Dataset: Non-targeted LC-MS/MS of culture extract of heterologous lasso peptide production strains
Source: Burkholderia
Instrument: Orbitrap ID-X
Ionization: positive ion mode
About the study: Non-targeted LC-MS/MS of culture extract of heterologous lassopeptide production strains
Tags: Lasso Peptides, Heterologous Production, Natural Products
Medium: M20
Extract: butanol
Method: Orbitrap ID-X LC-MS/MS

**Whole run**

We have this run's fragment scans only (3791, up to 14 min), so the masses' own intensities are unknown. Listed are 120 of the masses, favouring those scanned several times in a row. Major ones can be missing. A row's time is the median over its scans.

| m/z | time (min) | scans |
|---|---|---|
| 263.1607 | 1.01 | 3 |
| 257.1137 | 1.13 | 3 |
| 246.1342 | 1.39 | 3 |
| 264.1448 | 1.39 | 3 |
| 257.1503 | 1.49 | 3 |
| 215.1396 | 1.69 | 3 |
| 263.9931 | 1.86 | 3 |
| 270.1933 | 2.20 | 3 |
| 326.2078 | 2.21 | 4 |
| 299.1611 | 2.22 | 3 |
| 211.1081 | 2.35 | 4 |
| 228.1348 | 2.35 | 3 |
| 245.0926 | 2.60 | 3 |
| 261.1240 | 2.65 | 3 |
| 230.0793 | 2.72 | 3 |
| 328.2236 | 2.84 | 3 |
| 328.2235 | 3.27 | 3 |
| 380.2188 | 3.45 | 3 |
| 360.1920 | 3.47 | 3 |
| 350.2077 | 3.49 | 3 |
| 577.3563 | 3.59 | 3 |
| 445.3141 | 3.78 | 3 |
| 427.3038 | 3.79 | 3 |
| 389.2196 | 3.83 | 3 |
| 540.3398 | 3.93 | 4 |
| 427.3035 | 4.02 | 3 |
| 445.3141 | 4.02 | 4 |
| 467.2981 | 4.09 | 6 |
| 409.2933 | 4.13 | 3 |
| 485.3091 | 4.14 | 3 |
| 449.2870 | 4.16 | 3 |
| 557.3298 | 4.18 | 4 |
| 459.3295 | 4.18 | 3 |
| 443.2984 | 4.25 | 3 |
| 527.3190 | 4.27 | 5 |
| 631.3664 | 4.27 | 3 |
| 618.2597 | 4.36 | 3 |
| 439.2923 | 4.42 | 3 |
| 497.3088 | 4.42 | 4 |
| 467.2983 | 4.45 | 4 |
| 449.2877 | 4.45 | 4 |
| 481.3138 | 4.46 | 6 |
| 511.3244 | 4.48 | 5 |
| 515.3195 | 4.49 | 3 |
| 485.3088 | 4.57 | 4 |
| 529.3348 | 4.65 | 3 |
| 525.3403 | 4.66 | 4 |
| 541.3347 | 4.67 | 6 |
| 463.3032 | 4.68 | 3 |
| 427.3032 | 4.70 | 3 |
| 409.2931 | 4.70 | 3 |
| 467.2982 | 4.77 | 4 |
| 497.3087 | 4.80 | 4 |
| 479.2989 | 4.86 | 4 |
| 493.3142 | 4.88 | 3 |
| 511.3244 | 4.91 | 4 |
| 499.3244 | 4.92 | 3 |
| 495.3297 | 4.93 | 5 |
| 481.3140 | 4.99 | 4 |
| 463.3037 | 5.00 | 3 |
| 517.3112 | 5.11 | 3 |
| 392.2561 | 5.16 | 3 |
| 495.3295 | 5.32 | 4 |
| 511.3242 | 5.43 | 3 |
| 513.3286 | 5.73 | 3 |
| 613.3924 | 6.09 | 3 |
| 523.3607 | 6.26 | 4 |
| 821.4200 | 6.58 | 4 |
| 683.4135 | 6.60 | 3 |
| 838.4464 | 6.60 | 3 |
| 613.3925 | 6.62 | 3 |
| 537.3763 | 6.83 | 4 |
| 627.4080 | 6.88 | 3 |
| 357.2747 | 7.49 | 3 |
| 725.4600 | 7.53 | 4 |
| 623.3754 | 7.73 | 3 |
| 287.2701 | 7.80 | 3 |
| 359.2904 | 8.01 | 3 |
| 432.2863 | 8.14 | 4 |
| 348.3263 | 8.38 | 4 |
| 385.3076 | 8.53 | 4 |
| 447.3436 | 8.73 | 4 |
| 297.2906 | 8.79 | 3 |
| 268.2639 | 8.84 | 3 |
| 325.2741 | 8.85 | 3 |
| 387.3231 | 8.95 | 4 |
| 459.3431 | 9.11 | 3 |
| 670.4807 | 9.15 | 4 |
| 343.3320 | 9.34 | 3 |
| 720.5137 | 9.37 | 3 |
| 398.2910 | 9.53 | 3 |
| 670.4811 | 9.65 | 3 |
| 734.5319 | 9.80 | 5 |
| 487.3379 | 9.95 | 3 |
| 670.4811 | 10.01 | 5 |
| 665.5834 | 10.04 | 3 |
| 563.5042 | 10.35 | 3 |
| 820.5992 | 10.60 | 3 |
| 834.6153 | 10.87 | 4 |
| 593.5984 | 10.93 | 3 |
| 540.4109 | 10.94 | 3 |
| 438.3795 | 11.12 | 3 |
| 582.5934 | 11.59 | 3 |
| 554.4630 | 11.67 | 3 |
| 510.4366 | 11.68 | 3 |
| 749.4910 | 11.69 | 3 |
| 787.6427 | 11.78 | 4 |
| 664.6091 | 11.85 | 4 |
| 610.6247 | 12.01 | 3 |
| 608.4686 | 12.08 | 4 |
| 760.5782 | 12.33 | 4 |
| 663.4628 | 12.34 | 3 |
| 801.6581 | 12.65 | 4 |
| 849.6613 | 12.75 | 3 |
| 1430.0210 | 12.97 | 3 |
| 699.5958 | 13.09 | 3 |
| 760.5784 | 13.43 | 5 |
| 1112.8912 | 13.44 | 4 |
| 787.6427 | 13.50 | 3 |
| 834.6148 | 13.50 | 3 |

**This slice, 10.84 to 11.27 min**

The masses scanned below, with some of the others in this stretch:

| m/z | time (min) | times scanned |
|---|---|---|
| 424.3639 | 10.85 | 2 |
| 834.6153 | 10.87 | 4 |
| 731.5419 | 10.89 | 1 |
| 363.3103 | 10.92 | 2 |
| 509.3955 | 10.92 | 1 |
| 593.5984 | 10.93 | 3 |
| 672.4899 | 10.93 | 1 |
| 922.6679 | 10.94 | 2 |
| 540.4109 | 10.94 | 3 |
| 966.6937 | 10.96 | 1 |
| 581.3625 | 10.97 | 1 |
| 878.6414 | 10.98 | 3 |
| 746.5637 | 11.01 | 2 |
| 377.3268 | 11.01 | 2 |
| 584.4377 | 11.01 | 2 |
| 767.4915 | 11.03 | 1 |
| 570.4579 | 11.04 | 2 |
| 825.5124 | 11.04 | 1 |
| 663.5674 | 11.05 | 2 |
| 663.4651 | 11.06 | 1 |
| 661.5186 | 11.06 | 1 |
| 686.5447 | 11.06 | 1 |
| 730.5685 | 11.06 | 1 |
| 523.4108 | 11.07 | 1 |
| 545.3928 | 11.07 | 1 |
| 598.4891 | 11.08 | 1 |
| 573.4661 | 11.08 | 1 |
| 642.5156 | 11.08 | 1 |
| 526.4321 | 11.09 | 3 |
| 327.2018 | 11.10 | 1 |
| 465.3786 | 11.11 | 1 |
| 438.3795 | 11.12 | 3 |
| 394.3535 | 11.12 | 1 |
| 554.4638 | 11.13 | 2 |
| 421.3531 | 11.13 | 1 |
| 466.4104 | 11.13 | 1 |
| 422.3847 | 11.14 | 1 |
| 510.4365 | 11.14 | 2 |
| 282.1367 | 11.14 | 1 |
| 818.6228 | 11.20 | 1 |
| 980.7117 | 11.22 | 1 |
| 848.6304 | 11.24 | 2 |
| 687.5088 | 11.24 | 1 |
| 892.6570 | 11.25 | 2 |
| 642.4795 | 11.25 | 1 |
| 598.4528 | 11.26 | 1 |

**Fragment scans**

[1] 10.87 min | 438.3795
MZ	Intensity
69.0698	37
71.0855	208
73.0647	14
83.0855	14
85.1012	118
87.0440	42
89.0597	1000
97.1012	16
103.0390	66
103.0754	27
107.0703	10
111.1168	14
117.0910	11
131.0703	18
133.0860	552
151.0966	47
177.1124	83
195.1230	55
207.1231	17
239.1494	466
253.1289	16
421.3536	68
C23H52NO6+; most likely C23H48O6 as [M+NH4]+. No structure assigned. Estimated probability 0.88. Class: Organooxygen compounds.
Peak assignments: 421.3536: C23H49O6+ (loss of NH3); 239.1494: C10H23O6+; 195.1230: C8H19O5+; 151.0966: C6H15O4+; 103.0390: C4H7O3+; 87.0440: C4H7O2+; 85.1012: C6H13+; 71.0855: C5H11+
Chance of each structure for C23H48O6 [M+NH4]+: 2-[2-[2-[2-(2-tridecoxyethoxy)ethoxy]ethoxy]ethoxy]ethanol, CCCCCCCCCCCCCOCCOCCOCCOCCOCCO, p=13%; CCCCCCCCCCCC(C)OCCOCCOCCOCCOCCO (in silico), p=8%; CCCCCCCC(CCCCC)OCCOCCOCCOCCOCCO, p=3%; other, p=76%

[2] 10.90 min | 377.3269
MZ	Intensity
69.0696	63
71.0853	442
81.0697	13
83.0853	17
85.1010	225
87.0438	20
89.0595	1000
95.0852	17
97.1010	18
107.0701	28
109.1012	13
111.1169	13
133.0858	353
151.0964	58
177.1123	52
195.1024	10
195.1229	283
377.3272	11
Tentatively 2-[2-[2-(2-tridecoxyethoxy)ethoxy]ethoxy]ethanol, CCCCCCCCCCCCCOCCOCCOCCOCCO or a related isomer (C21H44O5, [M+H]+). Estimated probability 0.57. Class: Organooxygen compounds.
Peak assignments: 377.3272: C21H45O5+ precursor; 195.1229: C8H19O5+; 151.0964: C6H15O4+; 85.1010: C6H13+; 71.0853: C5H11+; 69.0696: C5H9+

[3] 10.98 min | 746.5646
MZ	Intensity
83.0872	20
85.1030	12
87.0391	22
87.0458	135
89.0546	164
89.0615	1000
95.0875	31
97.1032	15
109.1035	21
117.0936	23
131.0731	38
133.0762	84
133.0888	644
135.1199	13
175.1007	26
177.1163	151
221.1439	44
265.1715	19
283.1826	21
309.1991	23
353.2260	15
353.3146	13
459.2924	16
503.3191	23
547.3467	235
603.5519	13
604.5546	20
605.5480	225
Ion formula probably C37H80NO13+. A better scan would help confirm this. Some main peaks are unassigned, so the spectrum may be mixed.

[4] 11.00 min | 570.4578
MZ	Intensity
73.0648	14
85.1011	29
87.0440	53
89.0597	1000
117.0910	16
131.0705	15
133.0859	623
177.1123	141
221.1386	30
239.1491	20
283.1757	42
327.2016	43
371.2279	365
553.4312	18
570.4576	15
C29H64NO9+; most likely C29H60O9 as [M+NH4]+. No structure assigned. Estimated probability 0.96. Class: Organooxygen compounds.
Peak assignments: 570.4576: C29H64NO9+ precursor; 371.2279: C16H35O9+; 327.2016: C14H31O8+; 283.1757: C12H27O7+; 177.1123: C8H17O4+; 133.0859: C6H13O3+; 89.0597: C4H9O2+; 87.0440: C4H7O2+
Chance of each structure for C29H60O9 [M+NH4]+: CCCCCCCCCCCC(C)OCCOCCOCCOCCOCCOCCOCCOCCO, p=26%; CCCCCCCCCCCCCOCCOCCOCCOCCOCCOCCOCCOCCO, p=14%; CCCCCCCCCCC(CC)OCCOCCOCCOCCOCCOCCOCCOCCO (in silico), p=4%; CCCCCCC(CCCCCC)OCCOCCOCCOCCOCCOCCOCCOCCO (in silico), p=3%; other, p=53%

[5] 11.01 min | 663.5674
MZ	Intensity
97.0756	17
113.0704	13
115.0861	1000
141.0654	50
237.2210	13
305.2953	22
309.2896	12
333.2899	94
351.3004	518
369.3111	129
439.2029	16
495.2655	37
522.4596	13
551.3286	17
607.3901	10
C40H75N2O5+; most likely C40H74N2O5 as [M+H]+. No structure assigned. Estimated probability 0.88. Class: Carboxylic acids and derivatives.
Peak assignments: 369.3111: C21H41N2O3+; 351.3004: C21H39N2O2+; 333.2899: C21H37N2O+; 141.0654: C6H9N2O2+; 115.0861: C5H11N2O+
Chance of each structure for C40H74N2O5 [M+H]+: Cepaciamide A, CCCCCCCCCCCCCC(CC(=O)NC1CCCNC1=O)OC(=O)C(O)CCC1CC1CCCCCCCCCCCC, p=21%; CCCCCCCCCCCCCC(CC(=O)NC1CCCNC1=O)OC(=O)C(O)CCCCCCCCC1CC1CCCCCC, p=6%; other, p=73%

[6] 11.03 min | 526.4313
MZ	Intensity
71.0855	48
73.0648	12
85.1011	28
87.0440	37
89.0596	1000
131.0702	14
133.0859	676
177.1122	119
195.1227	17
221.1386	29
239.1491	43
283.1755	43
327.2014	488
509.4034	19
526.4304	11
C27H60NO8+; most likely C27H56O8 as [M+NH4]+. No structure assigned. Estimated probability 0.99. Class: Organooxygen compounds.
Peak assignments: 526.4304: C27H60NO8+ precursor; 327.2014: C14H31O8+; 283.1755: C12H27O7+; 239.1491: C10H23O6+; 71.0855: C5H11+
Chance of each structure for C27H56O8 [M+NH4]+: CCCCCCCCCCCCCOCCOCCOCCOCCOCCOCCOCCO, p=19%; CCCCCCCCCCCC(C)OCCOCCOCCOCCOCCOCCOCCO (in silico), p=10%; other, p=71%

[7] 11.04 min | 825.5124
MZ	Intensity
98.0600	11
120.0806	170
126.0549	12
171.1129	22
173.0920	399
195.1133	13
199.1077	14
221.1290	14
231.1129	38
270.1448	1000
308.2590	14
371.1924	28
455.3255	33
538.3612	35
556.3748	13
Low-mass fragments fit 173.0920 C7H13N2O3+, 120.0806 C8H10N+. Possible markers: 120.0806 (phenylalanine immonium). Formula: undetermined. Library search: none.

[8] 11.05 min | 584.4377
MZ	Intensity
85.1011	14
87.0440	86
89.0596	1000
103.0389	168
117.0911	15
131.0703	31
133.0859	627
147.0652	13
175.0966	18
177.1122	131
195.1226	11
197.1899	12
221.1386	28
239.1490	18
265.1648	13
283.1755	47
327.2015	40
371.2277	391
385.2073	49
C29H62NO10+; most likely C29H58O10 as [M+NH4]+. No structure assigned. Estimated probability 0.99.
Peak assignments: 385.2073: C16H33O10+; 371.2277: C16H35O9+; 283.1755: C12H27O7+; 177.1122: C8H17O4+; 133.0859: C6H13O3+; 103.0389: C4H7O3+; 89.0596: C4H9O2+; 87.0440: C4H7O2+
Chance of each structure for C29H58O10 [M+NH4]+: CCCCCCCCCCCCC(=O)OCCOCCOCCOCCOCCOCCOCCOCCO (in silico), p=11%; other, p=89%

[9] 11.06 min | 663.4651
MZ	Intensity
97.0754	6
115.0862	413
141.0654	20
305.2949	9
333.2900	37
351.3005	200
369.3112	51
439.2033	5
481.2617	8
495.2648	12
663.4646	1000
The ion is C33H68NaO11+. This ion alone may not settle the call.

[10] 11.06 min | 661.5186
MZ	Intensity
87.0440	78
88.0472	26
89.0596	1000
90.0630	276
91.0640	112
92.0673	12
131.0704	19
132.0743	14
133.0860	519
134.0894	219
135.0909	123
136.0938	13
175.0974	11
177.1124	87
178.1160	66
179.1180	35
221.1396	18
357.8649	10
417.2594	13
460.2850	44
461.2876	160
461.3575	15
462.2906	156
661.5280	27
Ion formula probably C32H73N2O11+. This ion alone may not settle the call. Estimated probability 0.63.
Peak assignments: 661.5280: C32H73N2O11+ precursor; 177.1124: C8H17O4+; 133.0860: C6H13O3+; 89.0596: C4H9O2+; 87.0440: C4H7O2+

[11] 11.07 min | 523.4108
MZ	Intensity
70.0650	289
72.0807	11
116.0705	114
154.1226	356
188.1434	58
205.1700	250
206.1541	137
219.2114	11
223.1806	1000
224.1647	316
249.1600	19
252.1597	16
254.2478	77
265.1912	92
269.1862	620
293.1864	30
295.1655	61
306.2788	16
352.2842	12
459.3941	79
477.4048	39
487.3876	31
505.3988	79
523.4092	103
Ion formula probably C30H55N2O5+. Estimated probability 0.81. Class: Carboxylic acids and derivatives.
Peak assignments: 523.4092: C30H55N2O5+ precursor; 505.3988: C30H53N2O4+ (loss of H2O); 459.3941: C29H51N2O2+ (loss of CH2O2 + H2O); 295.1655: C15H23N2O4+; 269.1862: C14H25N2O3+; 265.1912: C15H25N2O2+; 254.2478: C16H32NO+; 224.1647: C13H22NO2+; 223.1806: C13H23N2O+; 206.1541: C13H20NO+; 205.1700: C13H21N2+; 188.1434: C13H18N+; 154.1226: C9H16NO+; 116.0705: C5H10NO2+; 70.0650: C4H8N+

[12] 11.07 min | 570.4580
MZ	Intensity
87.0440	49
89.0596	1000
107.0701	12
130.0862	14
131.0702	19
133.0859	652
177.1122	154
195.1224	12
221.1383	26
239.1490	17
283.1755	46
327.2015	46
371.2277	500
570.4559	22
C29H64NO9+; most likely C29H60O9 as [M+NH4]+. No structure assigned. Estimated probability 0.96. Class: Organooxygen compounds.
Peak assignments: 570.4559: C29H64NO9+ precursor; 371.2277: C16H35O9+; 327.2015: C14H31O8+; 283.1755: C12H27O7+; 177.1122: C8H17O4+; 133.0859: C6H13O3+; 89.0596: C4H9O2+; 87.0440: C4H7O2+
Chance of each structure for C29H60O9 [M+NH4]+: CCCCCCCCCCCC(C)OCCOCCOCCOCCOCCOCCOCCOCCO, p=26%; CCCCCCCCCCCCCOCCOCCOCCOCCOCCOCCOCCOCCO, p=14%; CCCCCCCCCCC(CC)OCCOCCOCCOCCOCCOCCOCCOCCO (in silico), p=4%; CCCCCCC(CCCCCC)OCCOCCOCCOCCOCCOCCOCCOCCO (in silico), p=3%; other, p=53%

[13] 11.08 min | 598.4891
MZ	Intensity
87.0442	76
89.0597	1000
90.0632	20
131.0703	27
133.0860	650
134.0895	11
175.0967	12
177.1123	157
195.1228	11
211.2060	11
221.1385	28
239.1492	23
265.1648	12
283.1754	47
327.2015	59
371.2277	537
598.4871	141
C31H68NO9+; most likely C31H64O9 as [M+NH4]+. No structure assigned. Estimated probability 0.93.
Peak assignments: 598.4871: C31H68NO9+ precursor; 371.2277: C16H35O9+; 327.2015: C14H31O8+; 283.1754: C12H27O7+; 87.0442: C4H7O2+
Chance of each structure for C31H64O9 [M+NH4]+: CCCCCCCCCCCCCCCOCCOCCOCCOCCOCCOCCOCCOCCO, p=26%; CCCCCCCCCCCCCC(C)OCCOCCOCCOCCOCCOCCOCCOCCO (in silico), p=5%; CC(C)CCCC(C)CCCC(C)CCOCCOCCOCCOCCOCCOCCOCCOCCO, p=4%; other, p=65%

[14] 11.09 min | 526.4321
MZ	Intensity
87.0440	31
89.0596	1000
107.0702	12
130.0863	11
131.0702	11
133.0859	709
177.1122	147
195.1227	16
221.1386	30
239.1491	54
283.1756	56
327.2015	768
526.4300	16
C27H60NO8+; most likely C27H56O8 as [M+NH4]+. No structure assigned. Estimated probability 0.99. Class: Organooxygen compounds.
Peak assignments: 526.4300: C27H60NO8+ precursor; 327.2015: C14H31O8+; 283.1756: C12H27O7+; 239.1491: C10H23O6+
Chance of each structure for C27H56O8 [M+NH4]+: CCCCCCCCCCCCCOCCOCCOCCOCCOCCOCCOCCO, p=19%; CCCCCCCCCCCC(C)OCCOCCOCCOCCOCCOCCOCCO (in silico), p=10%; other, p=71%

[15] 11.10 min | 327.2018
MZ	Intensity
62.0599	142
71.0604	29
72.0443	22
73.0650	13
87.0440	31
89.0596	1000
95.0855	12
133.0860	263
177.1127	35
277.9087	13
The ion is C14H31O8+. Estimated probability 1.00. Class: Organooxygen compounds. Possibly formed in the source.
Peak assignments: 133.0860: C6H13O3+; 89.0596: C4H9O2+

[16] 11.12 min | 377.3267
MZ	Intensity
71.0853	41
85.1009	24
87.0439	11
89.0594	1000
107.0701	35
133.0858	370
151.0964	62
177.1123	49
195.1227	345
C21H45O5+; most likely C21H44O5 as [M+H]+. No structure assigned. Estimated probability 0.98.
Peak assignments: 195.1227: C8H19O5+; 151.0964: C6H15O4+; 71.0853: C5H11+
Chance of each structure for C21H44O5 [M+H]+: 2-[2-[2-(2-tridecoxyethoxy)ethoxy]ethoxy]ethanol, CCCCCCCCCCCCCOCCOCCOCCOCCO, p=46%; 2-[2-[2-[2-(11-methyldodecoxy)ethoxy]ethoxy]ethoxy]ethanol, CC(C)CCCCCCCCCCOCCOCCOCCOCCO, p=3%; other, p=51%

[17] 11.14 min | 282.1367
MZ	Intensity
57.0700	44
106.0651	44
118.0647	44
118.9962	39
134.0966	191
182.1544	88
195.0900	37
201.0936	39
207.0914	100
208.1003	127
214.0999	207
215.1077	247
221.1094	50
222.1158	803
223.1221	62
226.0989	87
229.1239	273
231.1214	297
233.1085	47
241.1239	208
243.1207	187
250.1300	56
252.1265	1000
Losses from the precursor: CH2O to 252.1265, C2H4O2 to 222.1158. Low-mass fragments fit 134.0966 C9H12N+. Formula: undetermined. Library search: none.

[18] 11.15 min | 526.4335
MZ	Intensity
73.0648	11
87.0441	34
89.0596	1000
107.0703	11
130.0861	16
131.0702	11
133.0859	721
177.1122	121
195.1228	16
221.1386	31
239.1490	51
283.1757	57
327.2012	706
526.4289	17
C27H60NO8+; most likely C27H56O8 as [M+NH4]+. No structure assigned. Estimated probability 0.99.
Peak assignments: 526.4289: C27H60NO8+ precursor; 327.2012: C14H31O8+; 283.1757: C12H27O7+; 239.1490: C10H23O6+
Chance of each structure for C27H56O8 [M+NH4]+: CCCCCCCCCCCCCOCCOCCOCCOCCOCCOCCOCCO, p=19%; CCCCCCCCCCCC(C)OCCOCCOCCOCCOCCOCCOCCO (in silico), p=10%; other, p=71%

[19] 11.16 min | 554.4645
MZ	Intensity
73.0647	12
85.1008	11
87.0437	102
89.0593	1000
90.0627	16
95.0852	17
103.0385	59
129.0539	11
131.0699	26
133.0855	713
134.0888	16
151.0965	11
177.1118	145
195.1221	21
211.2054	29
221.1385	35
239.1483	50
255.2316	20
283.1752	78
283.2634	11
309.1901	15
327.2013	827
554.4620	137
C29H64NO8+; most likely C29H60O8 as [M+NH4]+. No structure assigned. Estimated probability 0.99.
Peak assignments: 554.4620: C29H64NO8+ precursor; 327.2013: C14H31O8+; 283.1752: C12H27O7+; 239.1483: C10H23O6+; 103.0385: C4H7O3+; 87.0437: C4H7O2+
Chance of each structure for C29H60O8 [M+NH4]+: CCCCCCCCCCCCCCCOCCOCCOCCOCCOCCOCCOCCO, p=24%; CCCCCCCCCCCCCC(C)OCCOCCOCCOCCOCCOCCOCCO (in silico), p=6%; other, p=70%

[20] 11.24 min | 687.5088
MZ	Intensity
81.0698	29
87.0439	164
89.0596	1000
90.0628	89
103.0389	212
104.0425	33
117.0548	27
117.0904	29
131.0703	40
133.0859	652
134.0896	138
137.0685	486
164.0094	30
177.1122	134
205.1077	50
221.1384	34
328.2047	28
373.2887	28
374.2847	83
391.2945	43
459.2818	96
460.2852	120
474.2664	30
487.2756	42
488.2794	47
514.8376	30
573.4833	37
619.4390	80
Low-mass fragments fit 133.0859 C6H13O3+, 103.0389 C4H7O3+, 89.0596 C4H9O2+, 87.0439 C4H7O2+. Possible markers: 133.0859 (polyethylene glycol unit), 89.0596 (polyethylene glycol unit). Formula: undetermined. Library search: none.

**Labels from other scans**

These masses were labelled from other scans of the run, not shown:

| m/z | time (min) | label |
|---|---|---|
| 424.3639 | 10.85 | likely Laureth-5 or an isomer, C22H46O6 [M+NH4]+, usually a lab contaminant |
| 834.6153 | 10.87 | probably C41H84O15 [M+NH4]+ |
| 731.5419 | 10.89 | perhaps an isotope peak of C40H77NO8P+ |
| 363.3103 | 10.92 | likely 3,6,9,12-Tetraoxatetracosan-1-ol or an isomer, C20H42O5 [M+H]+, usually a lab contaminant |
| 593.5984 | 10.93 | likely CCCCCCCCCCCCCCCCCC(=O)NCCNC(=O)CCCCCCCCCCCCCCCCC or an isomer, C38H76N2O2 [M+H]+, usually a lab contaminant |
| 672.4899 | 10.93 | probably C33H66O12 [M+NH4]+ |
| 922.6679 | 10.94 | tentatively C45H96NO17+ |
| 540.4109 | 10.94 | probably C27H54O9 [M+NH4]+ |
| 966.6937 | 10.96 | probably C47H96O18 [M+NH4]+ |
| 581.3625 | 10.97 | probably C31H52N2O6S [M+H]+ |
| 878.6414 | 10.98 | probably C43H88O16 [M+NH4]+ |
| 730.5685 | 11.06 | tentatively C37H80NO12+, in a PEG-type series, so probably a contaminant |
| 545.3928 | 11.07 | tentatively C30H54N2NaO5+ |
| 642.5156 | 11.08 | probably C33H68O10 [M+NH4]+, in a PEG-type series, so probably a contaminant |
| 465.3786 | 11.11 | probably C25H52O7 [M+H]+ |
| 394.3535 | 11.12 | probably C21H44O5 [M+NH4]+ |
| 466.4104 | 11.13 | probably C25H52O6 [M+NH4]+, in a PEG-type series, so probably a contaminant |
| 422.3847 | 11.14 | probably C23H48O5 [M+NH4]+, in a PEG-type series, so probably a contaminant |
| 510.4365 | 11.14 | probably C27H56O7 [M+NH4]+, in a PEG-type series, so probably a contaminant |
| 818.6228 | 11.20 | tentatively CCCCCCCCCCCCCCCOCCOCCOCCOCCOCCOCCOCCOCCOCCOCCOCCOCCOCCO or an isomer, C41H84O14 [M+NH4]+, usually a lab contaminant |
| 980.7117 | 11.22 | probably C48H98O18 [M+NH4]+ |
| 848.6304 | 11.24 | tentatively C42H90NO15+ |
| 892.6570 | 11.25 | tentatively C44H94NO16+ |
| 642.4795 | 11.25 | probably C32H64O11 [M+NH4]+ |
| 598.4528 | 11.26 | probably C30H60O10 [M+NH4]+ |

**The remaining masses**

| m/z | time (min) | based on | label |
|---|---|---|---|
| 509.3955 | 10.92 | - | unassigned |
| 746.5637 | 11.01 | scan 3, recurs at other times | tentatively C37H80NO13+ (the spectrum may be mixed) (perhaps background, or a peak's tail) |
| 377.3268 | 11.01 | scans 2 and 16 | tentatively 2-[2-[2-(2-tridecoxyethoxy)ethoxy]ethoxy]ethanol or an isomer, C21H44O5 [M+H]+, usually a lab contaminant |
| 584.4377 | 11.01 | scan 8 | probably C29H58O10 [M+NH4]+ |
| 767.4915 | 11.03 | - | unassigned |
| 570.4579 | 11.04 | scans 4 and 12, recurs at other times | probably C29H60O9 [M+NH4]+ (perhaps background, or a peak's tail) |
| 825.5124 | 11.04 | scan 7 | unassigned |
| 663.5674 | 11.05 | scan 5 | probably C40H74N2O5 [M+H]+ |
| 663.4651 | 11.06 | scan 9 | probably C33H68NaO11+ |
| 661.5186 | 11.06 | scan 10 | tentatively C32H73N2O11+ |
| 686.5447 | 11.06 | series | probably a PEG-type polymer or detergent, in a series 44.026 Da apart in neutral mass |
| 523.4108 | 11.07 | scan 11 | tentatively C30H55N2O5+ |
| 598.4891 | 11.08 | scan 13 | probably C31H64O9 [M+NH4]+, in a PEG-type series, so probably a contaminant |
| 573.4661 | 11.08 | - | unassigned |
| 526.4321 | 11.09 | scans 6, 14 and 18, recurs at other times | probably C27H56O8 [M+NH4]+ (perhaps background, or a peak's tail) |
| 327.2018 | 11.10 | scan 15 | C14H31O8+ |
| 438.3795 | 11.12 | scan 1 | probably C23H48O6 [M+NH4]+ |
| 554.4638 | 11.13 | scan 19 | probably C29H60O8 [M+NH4]+, in a PEG-type series, so probably a contaminant |
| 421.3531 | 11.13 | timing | probably [M+H]+ of the molecule that gives 438.3795 (C23H48O6) |
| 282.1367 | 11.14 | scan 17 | unassigned |
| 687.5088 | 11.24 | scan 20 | unassigned |

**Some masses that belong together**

- At 11.12 min, 2 masses probably come from one molecule, C23H48O6: 438.3795 [M+NH4]+ and 421.3531 [M+H]+.